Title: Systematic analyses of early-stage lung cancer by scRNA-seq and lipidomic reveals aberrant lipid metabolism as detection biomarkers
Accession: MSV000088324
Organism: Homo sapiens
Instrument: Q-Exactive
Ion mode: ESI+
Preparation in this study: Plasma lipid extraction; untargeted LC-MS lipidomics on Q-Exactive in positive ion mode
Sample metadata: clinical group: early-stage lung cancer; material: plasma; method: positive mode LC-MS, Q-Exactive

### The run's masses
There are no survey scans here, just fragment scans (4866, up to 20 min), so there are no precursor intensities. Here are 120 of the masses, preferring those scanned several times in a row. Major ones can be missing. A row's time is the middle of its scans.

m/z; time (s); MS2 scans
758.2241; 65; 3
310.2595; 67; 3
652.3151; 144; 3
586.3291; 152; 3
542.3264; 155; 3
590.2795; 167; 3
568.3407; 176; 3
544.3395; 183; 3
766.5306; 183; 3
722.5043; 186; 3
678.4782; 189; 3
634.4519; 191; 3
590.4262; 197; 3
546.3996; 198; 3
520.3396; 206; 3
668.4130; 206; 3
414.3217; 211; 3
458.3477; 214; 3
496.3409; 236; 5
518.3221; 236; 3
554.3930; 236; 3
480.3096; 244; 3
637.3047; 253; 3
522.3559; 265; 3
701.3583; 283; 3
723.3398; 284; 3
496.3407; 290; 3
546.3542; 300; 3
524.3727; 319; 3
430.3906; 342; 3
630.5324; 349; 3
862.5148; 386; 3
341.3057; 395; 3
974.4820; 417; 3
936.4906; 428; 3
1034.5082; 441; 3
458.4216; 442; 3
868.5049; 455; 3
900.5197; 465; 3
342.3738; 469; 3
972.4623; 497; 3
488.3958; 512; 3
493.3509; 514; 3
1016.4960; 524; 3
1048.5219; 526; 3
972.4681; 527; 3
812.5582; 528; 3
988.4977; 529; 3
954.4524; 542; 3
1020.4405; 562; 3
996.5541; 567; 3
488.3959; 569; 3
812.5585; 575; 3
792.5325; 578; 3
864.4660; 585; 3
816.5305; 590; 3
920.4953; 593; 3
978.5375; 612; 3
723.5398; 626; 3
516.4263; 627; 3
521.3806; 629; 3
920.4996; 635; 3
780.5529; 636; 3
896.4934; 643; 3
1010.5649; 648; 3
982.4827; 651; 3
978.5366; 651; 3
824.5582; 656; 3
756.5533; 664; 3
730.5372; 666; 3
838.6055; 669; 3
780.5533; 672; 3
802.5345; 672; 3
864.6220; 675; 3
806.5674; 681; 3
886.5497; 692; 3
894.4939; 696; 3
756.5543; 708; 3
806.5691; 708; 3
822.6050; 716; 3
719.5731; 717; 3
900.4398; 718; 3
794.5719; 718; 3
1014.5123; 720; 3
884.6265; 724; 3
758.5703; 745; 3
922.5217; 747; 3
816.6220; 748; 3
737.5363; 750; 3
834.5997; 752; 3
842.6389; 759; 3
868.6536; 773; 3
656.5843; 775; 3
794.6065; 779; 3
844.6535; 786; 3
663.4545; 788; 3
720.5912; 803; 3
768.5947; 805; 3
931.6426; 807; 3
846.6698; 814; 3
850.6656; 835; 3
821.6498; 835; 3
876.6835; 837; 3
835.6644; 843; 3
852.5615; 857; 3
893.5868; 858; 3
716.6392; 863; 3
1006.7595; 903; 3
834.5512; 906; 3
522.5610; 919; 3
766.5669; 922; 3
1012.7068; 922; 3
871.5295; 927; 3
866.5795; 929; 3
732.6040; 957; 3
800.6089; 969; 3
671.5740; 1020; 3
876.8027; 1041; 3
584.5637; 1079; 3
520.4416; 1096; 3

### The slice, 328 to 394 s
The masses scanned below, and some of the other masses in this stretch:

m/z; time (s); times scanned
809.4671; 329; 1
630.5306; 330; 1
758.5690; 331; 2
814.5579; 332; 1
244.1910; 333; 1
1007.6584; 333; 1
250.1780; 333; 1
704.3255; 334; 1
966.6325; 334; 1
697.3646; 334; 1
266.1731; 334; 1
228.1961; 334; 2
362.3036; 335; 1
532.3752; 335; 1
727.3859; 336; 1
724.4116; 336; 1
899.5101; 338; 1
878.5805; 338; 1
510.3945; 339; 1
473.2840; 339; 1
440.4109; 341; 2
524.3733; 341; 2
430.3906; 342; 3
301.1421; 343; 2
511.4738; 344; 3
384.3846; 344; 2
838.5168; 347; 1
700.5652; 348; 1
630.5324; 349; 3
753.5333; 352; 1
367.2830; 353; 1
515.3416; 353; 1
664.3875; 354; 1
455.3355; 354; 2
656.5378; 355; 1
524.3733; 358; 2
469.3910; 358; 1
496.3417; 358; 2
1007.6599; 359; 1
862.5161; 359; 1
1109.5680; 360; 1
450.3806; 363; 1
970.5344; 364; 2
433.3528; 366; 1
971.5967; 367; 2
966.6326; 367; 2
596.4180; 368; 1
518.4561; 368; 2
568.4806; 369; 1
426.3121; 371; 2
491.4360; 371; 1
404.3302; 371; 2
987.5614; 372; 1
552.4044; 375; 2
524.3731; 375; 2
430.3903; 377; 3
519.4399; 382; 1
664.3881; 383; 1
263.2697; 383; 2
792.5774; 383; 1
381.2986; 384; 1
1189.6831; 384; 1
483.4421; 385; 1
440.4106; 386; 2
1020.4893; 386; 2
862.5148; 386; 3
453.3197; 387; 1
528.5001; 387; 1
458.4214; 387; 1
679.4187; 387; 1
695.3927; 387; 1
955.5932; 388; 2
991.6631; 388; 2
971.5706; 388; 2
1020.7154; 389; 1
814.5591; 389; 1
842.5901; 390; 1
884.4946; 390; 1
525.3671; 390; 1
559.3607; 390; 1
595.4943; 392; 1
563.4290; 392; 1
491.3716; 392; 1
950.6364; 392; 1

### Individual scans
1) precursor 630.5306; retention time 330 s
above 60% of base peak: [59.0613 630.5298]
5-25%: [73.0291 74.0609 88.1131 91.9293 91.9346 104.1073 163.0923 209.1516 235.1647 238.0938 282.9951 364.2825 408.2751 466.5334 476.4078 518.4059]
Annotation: By mass alone: 104.1073 C5H14NO+, 88.1131 C5H14N+, 74.0609 C3H8NO+, 73.0291 C3H5O2+, 59.0613 C2H7N2+.

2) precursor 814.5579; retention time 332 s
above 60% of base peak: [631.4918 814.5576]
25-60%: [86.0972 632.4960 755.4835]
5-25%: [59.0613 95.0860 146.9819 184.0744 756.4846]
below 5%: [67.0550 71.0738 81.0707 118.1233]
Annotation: Probably PC 34:1;O2, C42H82NO10P, as [M+Na]+.
Peak assignments: 67.0550 = C5H7+; 81.0707 = C6H9+; 86.0972 = C5H12N+; 95.0860 = C7H11+; 118.1233 = C6H16NO+; 146.9819 = C2H5NaO4P+; 755.4835 = C39H73NaO10P+ (loss of C3H9N); 814.5576 = C42H82NNaO10P+ precursor

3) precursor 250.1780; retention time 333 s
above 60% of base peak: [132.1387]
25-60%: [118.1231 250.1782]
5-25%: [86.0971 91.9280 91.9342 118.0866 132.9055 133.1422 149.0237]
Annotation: C13H25NNaO2+; most likely C13H25NO2 as [M+Na]+. No structure assigned. Another ion of the same compound would help confirm this.
Peak assignments: 86.0971 = C5H12N+ (loss of C8H13NaO2); 118.0866 = C5H12NO2+ (loss of C8H13Na); 118.1231 = C6H16NO+ (loss of C7H9NaO); 132.1387 = C7H18NO+ (loss of C6H7NaO); 250.1782 = C13H25NNaO2+ precursor

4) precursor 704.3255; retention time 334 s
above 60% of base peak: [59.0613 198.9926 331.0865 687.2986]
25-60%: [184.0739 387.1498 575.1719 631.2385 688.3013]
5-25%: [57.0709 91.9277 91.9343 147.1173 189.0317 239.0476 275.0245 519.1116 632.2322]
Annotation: Tentative formulas, best first: C38H44F2N5O6+, score 0.84. If C38H44F2N5O6+: fragments: 687.2986 C38H41F2N4O6+, 632.2322 C33H32F2N5O6+, 631.2385 C34H33F2N4O6+, 575.1719 C30H25F2N4O6+, 519.1116 C26H17F2N4O6+, 147.1173 C11H15+, 59.0613 C2H7N2+, 57.0709 C4H9+. Losses from the precursor: NH3 to 687.2986.

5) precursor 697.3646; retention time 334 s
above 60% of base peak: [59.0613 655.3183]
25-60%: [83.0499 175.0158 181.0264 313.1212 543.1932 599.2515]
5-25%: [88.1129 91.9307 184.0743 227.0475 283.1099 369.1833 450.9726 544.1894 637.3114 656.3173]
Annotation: Losses from the precursor: C3H6 to 655.3183. By mass alone: 88.1129 C5H14N+, 59.0613 C2H7N2+.

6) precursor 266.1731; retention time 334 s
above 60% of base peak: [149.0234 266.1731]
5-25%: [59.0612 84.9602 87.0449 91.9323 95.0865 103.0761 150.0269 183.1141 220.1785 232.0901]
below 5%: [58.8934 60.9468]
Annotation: Composition C13H25NNaO3+; not identified further. Another ion of the same compound would help confirm this. Much of the strong signal is not assigned to this ion.

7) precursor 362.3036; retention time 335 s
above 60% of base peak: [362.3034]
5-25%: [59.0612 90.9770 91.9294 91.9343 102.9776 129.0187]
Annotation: Composition C21H41NNaO2+; not identified further. Another ion of the same compound would help confirm this.

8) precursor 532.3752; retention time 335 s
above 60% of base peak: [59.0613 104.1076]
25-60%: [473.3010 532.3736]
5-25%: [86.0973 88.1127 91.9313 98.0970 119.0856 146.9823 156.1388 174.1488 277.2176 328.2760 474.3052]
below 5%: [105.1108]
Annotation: C26H56NNaO6P+; most likely C26H56NO6P as [M+Na]+. No structure assigned. Class: Glycerophospholipids.
Peak assignments: 86.0973 = C5H12N+; 88.1127 = C5H14N+; 98.0970 = C6H12N+; 104.1076 = C5H14NO+; 119.0856 = C9H11+; 146.9823 = C2H5NaO4P+; 156.1388 = C9H18NO+; 174.1488 = C9H20NO2+; 473.3010 = C23H47NaO6P+ (loss of C3H9N); 532.3736 = C26H56NNaO6P+ precursor

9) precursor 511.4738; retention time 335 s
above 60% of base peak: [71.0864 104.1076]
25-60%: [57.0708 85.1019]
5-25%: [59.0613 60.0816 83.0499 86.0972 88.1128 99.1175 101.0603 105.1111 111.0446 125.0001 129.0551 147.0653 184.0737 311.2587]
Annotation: By mass alone: 104.1076 C5H14NO+, 99.1175 C7H15+, 88.1128 C5H14N+, 86.0972 C5H12N+, 85.1019 C6H13+, 71.0864 C5H11+, 60.0816 C3H10N+, 59.0613 C2H7N2+, 57.0708 C4H9+. Often a marker: 104.1076 (choline); isomers are possible.

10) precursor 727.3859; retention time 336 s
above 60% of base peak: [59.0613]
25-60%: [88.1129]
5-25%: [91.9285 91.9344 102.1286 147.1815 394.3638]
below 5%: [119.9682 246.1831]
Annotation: By mass alone: 102.1286 C6H16N+, 88.1129 C5H14N+, 59.0613 C2H7N2+.

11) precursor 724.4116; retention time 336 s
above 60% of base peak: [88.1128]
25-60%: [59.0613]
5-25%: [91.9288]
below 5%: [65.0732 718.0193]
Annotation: By mass alone: 88.1128 C5H14N+, 59.0613 C2H7N2+.

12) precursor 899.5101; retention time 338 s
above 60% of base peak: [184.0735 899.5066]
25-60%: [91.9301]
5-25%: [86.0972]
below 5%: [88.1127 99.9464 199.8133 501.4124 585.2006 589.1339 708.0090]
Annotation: By mass alone: 88.1127 C5H14N+, 86.0972 C5H12N+.

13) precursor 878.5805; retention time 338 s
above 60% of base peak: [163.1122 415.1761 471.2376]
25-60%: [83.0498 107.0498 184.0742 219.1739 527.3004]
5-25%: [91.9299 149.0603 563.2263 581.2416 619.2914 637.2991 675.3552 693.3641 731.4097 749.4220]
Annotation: C52H80NO10+; most likely C52H76O10 as [M+NH4]+. No structure assigned. Class: Benzene and substituted derivatives.
Peak assignments: 83.0498 = C5H7O+; 107.0498 = C7H7O+; 149.0603 = C9H9O2+; 163.1122 = C11H15O+; 219.1739 = C15H23O+; 415.1761 = C23H27O7+; 527.3004 = C31H43O7+; 581.2416 = C32H37O10+; 637.2991 = C36H45O10+; 693.3641 = C40H53O10+ (loss of C12H27N)

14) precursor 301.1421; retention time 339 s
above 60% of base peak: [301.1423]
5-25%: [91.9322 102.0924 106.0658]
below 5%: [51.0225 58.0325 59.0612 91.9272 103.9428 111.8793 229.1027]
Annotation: By mass alone: 106.0658 C7H8N+, 59.0612 C2H7N2+.

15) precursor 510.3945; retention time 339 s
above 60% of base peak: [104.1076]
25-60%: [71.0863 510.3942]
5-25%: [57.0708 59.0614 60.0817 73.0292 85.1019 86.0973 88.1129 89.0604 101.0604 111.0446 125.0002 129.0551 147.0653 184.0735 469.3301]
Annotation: Comes out with scan 8, and the two masses fit one molecule, C26H56NO6P, as [M+Na]+ there and [M+H]+ here. Tentative: LPC O-18:0 (C26H56NO6P, [M+H]+). Compound class: ether lysophosphatidylcholine.
Peak assignments: 57.0708 = C4H9+; 60.0817 = C3H10N+; 71.0863 = C5H11+; 85.1019 = C6H13+; 86.0973 = C5H12N+; 104.1076 = C5H14NO+; 125.0002 = C2H6O4P+; 510.3942 = C26H57NO6P+ precursor

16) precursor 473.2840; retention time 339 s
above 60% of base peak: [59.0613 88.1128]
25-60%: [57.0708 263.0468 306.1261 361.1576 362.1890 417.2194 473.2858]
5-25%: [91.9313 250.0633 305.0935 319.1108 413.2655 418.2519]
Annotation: By mass alone: 88.1128 C5H14N+, 59.0613 C2H7N2+, 57.0708 C4H9+.

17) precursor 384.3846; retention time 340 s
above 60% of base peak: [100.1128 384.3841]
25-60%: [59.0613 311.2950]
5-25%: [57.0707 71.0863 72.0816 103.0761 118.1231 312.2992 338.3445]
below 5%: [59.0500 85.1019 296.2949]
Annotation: Tentatively Diethylaminoethyl stearate, CCCCCCCCCCCCCCCCCC(=O)OCCN(CC)CC or a related isomer (C24H49NO2, [M+H]+). Class: Fatty Acyls.
Peak assignments: 57.0707 = C4H9+; 59.0500 = C3H7O+; 71.0863 = C5H11+; 72.0816 = C4H10N+; 85.1019 = C6H13+; 100.1128 = C6H14N+; 103.0761 = C5H11O2+; 118.1231 = C6H16NO+; 296.2949 = C19H38NO+ (loss of C5H12O); 311.2950 = C20H39O2+ (loss of C4H11N); 338.3445 = C22H44NO+ (loss of C2H6O); 384.3841 = C24H50NO2+ precursor

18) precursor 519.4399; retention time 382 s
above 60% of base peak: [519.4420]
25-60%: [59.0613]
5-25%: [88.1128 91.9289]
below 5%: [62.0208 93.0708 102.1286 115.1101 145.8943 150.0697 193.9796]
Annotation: Composition C31H60NaO4+; not identified further. Another ion of the same compound would help confirm this.

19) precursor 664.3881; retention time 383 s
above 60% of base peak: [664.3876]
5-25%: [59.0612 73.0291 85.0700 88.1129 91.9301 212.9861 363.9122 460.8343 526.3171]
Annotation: By mass alone: 88.1129 C5H14N+, 73.0291 C3H5O2+, 59.0612 C2H7N2+.

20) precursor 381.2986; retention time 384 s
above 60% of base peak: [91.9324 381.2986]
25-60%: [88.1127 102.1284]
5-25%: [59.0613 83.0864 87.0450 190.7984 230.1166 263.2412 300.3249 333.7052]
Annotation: Ion formula probably C21H42NaO4+. This scan alone may not settle the call. Much of the strong signal is not assigned to this ion.

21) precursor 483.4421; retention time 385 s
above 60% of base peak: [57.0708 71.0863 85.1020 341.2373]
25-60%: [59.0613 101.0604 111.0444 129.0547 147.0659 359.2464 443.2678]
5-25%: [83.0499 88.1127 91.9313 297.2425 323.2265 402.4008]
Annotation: C30H59O4+; most likely C30H58O4 as [M+H]+. No structure assigned. Class: Fatty Acyls.
Candidates for C30H58O4 [M+H]+, with the chance of each: bis(10-methylundecyl) hexanedioate, CC(C)CCCCCCCCCOC(=O)CCCCC(=O)OCCCCCCCCCC(C)C (0.17); didodecyl hexanedioate, CCCCCCCCCCCCOC(=O)CCCCC(=O)OCCCCCCCCCCCC (0.15); bis(2-ethyldecyl) hexanedioate, CCCCCCCCC(CC)COC(=O)CCCCC(=O)OCC(CC)CCCCCCCC (0.05); bis(2-butyloctyl) hexanedioate, CCCCCCC(CCCC)COC(=O)CCCCC(=O)OCC(CCCC)CCCCCC (0.04); something else (0.59)
Peak assignments: 57.0708 = C4H9+; 71.0863 = C5H11+; 83.0499 = C5H7O+; 85.1020 = C6H13+; 101.0604 = C5H9O2+; 111.0444 = C6H7O2+; 129.0547 = C6H9O3+; 147.0659 = C6H11O4+; 297.2425 = C18H33O3+ (loss of C12H26O)

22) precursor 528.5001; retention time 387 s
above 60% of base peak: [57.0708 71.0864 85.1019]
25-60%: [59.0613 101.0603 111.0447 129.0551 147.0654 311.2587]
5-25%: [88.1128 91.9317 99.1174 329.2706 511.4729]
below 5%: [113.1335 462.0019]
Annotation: C32H66NO4+; most likely C32H62O4 as [M+NH4]+. No structure assigned. Class: Fatty Acyls.
Candidates for C32H62O4 [M+NH4]+, with the chance of each: bis(11-methyldodecyl) hexanedioate, CC(C)CCCCCCCCCCOC(=O)CCCCC(=O)OCCCCCCCCCCC(C)C (0.16); ditridecyl hexanedioate, CCCCCCCCCCCCCOC(=O)CCCCC(=O)OCCCCCCCCCCCCC (0.12); something else (0.72)
Peak assignments: 57.0708 = C4H9+; 71.0864 = C5H11+; 85.1019 = C6H13+; 99.1174 = C7H15+; 101.0603 = C5H9O2+; 111.0447 = C6H7O2+; 113.1335 = C8H17+; 129.0551 = C6H9O3+; 147.0654 = C6H11O4+; 329.2706 = C19H37O4+ (loss of C13H29N); 511.4729 = C32H63O4+ (loss of NH3)

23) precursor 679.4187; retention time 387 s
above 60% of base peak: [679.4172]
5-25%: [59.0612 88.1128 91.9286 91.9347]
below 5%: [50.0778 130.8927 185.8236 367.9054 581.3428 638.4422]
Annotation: By mass alone: 88.1128 C5H14N+, 59.0612 C2H7N2+.

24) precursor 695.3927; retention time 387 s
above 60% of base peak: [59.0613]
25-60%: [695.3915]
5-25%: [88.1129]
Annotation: By mass alone: 88.1129 C5H14N+, 59.0613 C2H7N2+.

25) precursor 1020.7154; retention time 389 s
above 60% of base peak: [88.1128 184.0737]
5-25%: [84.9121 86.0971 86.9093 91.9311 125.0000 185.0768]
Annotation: By mass alone: 88.1128 C5H14N+, 86.0971 C5H12N+.

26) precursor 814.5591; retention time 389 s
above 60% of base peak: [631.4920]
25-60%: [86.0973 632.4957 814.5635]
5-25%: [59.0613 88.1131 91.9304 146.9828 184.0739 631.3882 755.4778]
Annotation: Probably PC 34:1;O2, C42H82NO10P, as [M+Na]+.
Peak assignments: 86.0973 = C5H12N+; 88.1131 = C5H14N+; 146.9828 = C2H5NaO4P+; 814.5635 = C42H82NNaO10P+ precursor

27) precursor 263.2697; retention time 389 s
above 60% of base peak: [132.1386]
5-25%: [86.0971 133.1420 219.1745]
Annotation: Ion formula probably C14H35N2O2+.
Peak assignments: 86.0971 = C5H12N+; 132.1386 = C7H18NO+ (loss of C7H17NO)

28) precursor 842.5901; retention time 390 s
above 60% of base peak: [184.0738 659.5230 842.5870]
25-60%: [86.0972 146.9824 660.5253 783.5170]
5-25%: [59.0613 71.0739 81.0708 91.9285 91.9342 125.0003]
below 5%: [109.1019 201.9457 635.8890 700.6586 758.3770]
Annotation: Tentatively the lipid PC 38:4;O2 (C46H84NO10P, [M+H]+). The call may need more than this one scan.
Peak assignments: 81.0708 = C6H9+; 86.0972 = C5H12N+; 109.1019 = C8H13+; 125.0003 = C2H6O4P+; 783.5170 = C43H76O10P+ (loss of C3H9N); 842.5870 = C46H85NO10P+ precursor

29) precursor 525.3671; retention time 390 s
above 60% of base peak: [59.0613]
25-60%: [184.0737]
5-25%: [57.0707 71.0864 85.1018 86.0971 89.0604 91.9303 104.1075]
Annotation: Tentative formulas, best first: C32H49N2O4+, score 0.08. By mass alone: 104.1075 C5H14NO+, 89.0604 C4H9O2+, 86.0971 C5H12N+, 85.1018 C6H13+, 71.0864 C5H11+, 59.0613 C2H7N2+, 57.0707 C4H9+. Often a marker: 104.1075 (choline); isomers are possible.

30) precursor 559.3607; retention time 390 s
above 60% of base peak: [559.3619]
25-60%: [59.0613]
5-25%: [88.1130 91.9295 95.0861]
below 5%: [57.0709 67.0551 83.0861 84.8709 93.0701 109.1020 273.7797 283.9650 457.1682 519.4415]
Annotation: By mass alone: 109.1020 C8H13+, 95.0861 C7H11+, 93.0701 C7H9+, 88.1130 C5H14N+, 83.0861 C6H11+, 67.0551 C5H7+, 59.0613 C2H7N2+, 57.0709 C4H9+.

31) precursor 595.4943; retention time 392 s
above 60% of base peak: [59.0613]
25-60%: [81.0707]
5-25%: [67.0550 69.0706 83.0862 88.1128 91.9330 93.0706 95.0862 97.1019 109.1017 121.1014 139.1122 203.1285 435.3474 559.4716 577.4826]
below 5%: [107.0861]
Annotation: Ion formula probably C36H67O6+.
Peak assignments: 67.0550 = C5H7+; 69.0706 = C5H9+; 81.0707 = C6H9+; 83.0862 = C6H11+; 93.0706 = C7H9+; 95.0862 = C7H11+; 97.1019 = C7H13+; 107.0861 = C8H11+; 109.1017 = C8H13+; 121.1014 = C9H13+; 139.1122 = C9H15O+; 203.1285 = C10H19O4+; 435.3474 = C27H47O4+ (loss of C9H20O2); 559.4716 = C36H63O4+ (loss of 2 H2O); 577.4826 = C36H65O5+ (loss of H2O)

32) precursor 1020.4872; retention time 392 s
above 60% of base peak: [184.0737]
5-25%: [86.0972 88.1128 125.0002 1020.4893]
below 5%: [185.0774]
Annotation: By mass alone: 88.1128 C5H14N+, 86.0972 C5H12N+.

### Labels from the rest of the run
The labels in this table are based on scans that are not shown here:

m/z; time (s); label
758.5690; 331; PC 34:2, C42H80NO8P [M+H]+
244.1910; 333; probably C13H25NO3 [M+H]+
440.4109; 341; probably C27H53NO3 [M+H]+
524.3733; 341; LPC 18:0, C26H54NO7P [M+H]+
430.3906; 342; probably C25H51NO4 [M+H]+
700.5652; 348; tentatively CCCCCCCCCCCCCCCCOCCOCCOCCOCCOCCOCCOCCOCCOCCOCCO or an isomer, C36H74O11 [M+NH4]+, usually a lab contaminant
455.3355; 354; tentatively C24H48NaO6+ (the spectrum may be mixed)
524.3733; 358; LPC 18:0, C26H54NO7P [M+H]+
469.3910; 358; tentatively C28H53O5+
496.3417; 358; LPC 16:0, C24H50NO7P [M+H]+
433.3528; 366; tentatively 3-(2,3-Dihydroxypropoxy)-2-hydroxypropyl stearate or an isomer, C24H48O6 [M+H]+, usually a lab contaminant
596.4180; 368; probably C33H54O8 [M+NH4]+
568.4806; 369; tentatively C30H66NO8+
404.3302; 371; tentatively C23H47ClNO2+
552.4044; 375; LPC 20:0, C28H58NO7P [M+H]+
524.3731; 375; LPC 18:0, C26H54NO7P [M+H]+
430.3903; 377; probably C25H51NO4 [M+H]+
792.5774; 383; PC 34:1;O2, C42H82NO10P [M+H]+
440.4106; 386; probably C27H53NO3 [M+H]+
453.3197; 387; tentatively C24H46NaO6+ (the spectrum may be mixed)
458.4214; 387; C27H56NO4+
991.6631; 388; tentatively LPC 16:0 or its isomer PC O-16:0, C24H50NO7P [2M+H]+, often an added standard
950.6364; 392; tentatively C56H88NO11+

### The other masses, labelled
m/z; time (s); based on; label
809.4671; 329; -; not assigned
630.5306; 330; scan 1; not assigned
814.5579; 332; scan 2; likely PC 34:1;O2, C42H82NO10P [M+Na]+
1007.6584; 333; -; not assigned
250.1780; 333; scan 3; probably C13H25NO2 [M+Na]+
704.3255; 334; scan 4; not assigned
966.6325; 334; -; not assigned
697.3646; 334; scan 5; not assigned
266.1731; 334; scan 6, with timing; probably [M+Na]+ of the molecule that gives 244.1910 (C13H25NO3)
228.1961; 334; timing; probably [M+H]+ of the molecule that gives 250.1780 (C13H25NO2)
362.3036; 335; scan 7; probably C21H41NNaO2+
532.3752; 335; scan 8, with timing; probably [M+Na]+ of the molecule that gives 510.3945 (tentatively LPC O-18:0 or an isomer)
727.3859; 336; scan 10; not assigned
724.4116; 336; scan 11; not assigned
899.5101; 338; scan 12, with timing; probably [M+K]+ of the molecule that gives 878.5805 (C52H76O10)
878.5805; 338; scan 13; probably C52H76O10 [M+NH4]+
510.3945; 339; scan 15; tentatively LPC O-18:0 or an isomer, C26H56NO6P [M+H]+
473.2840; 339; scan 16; not assigned
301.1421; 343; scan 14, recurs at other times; not assigned (perhaps background, or a peak's tail)
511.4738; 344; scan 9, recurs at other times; not assigned (perhaps background, or a peak's tail)
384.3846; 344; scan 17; tentatively Diethylaminoethyl stearate or an isomer, C24H49NO2 [M+H]+, usually a lab contaminant
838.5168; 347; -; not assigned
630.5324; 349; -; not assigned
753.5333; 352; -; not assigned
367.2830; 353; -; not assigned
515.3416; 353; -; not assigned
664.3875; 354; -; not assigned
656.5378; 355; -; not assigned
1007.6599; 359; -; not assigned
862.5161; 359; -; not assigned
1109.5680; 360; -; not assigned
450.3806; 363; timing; probably [M+NH4]+ of the molecule that gives 433.3528 (C24H48O6), usually a lab contaminant
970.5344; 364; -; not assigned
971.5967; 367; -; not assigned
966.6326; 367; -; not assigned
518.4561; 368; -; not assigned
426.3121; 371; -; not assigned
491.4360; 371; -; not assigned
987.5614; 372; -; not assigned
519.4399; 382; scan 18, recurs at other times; probably C31H60NaO4+ (perhaps background, or a peak's tail)
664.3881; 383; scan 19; not assigned
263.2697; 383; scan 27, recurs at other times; tentatively C14H35N2O2+ (perhaps background, or a peak's tail)
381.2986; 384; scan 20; tentatively C21H42NaO4+ (the spectrum may be mixed)
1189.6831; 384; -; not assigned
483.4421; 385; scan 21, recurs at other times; probably C30H58O4 [M+H]+ (perhaps background, or a peak's tail)
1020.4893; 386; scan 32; not assigned
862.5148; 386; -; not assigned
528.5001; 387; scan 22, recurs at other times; probably C32H62O4 [M+NH4]+ (perhaps background, or a peak's tail)
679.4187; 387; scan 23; not assigned
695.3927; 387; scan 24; not assigned
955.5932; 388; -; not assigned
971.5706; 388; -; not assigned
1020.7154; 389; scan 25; not assigned
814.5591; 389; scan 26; likely PC 34:1;O2, C42H82NO10P [M+Na]+
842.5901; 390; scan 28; tentatively PC 38:4;O2, C46H84NO10P [M+H]+
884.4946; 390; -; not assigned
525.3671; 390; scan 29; not assigned
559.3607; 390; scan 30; not assigned
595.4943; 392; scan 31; tentatively C36H67O6+
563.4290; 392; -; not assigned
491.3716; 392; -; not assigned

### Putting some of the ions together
- At 333 s, 2 masses probably come from one molecule, C13H25NO3: 244.1910 [M+H]+ and 266.1731 [M+Na]+.
- At 333 s, 2 masses probably come from one molecule, C13H25NO2: 250.1780 [M+Na]+ and 228.1961 [M+H]+.
- At 338 s, 2 masses probably come from one molecule, C52H76O10: 878.5805 [M+NH4]+ and 899.5101 [M+K]+.
- At 339 s, 2 masses probably come from one molecule, tentatively LPC O-18:0 or an isomer (C26H56NO6P): 510.3945 [M+H]+ and 532.3752 [M+Na]+.
- At 366 s, 2 masses probably come from one molecule, tentatively 3-(2,3-Dihydroxypropoxy)-2-hydroxypropyl stearate or an isomer (C24H48O6), usually a lab contaminant: 433.3528 [M+H]+ and 450.3806 [M+NH4]+.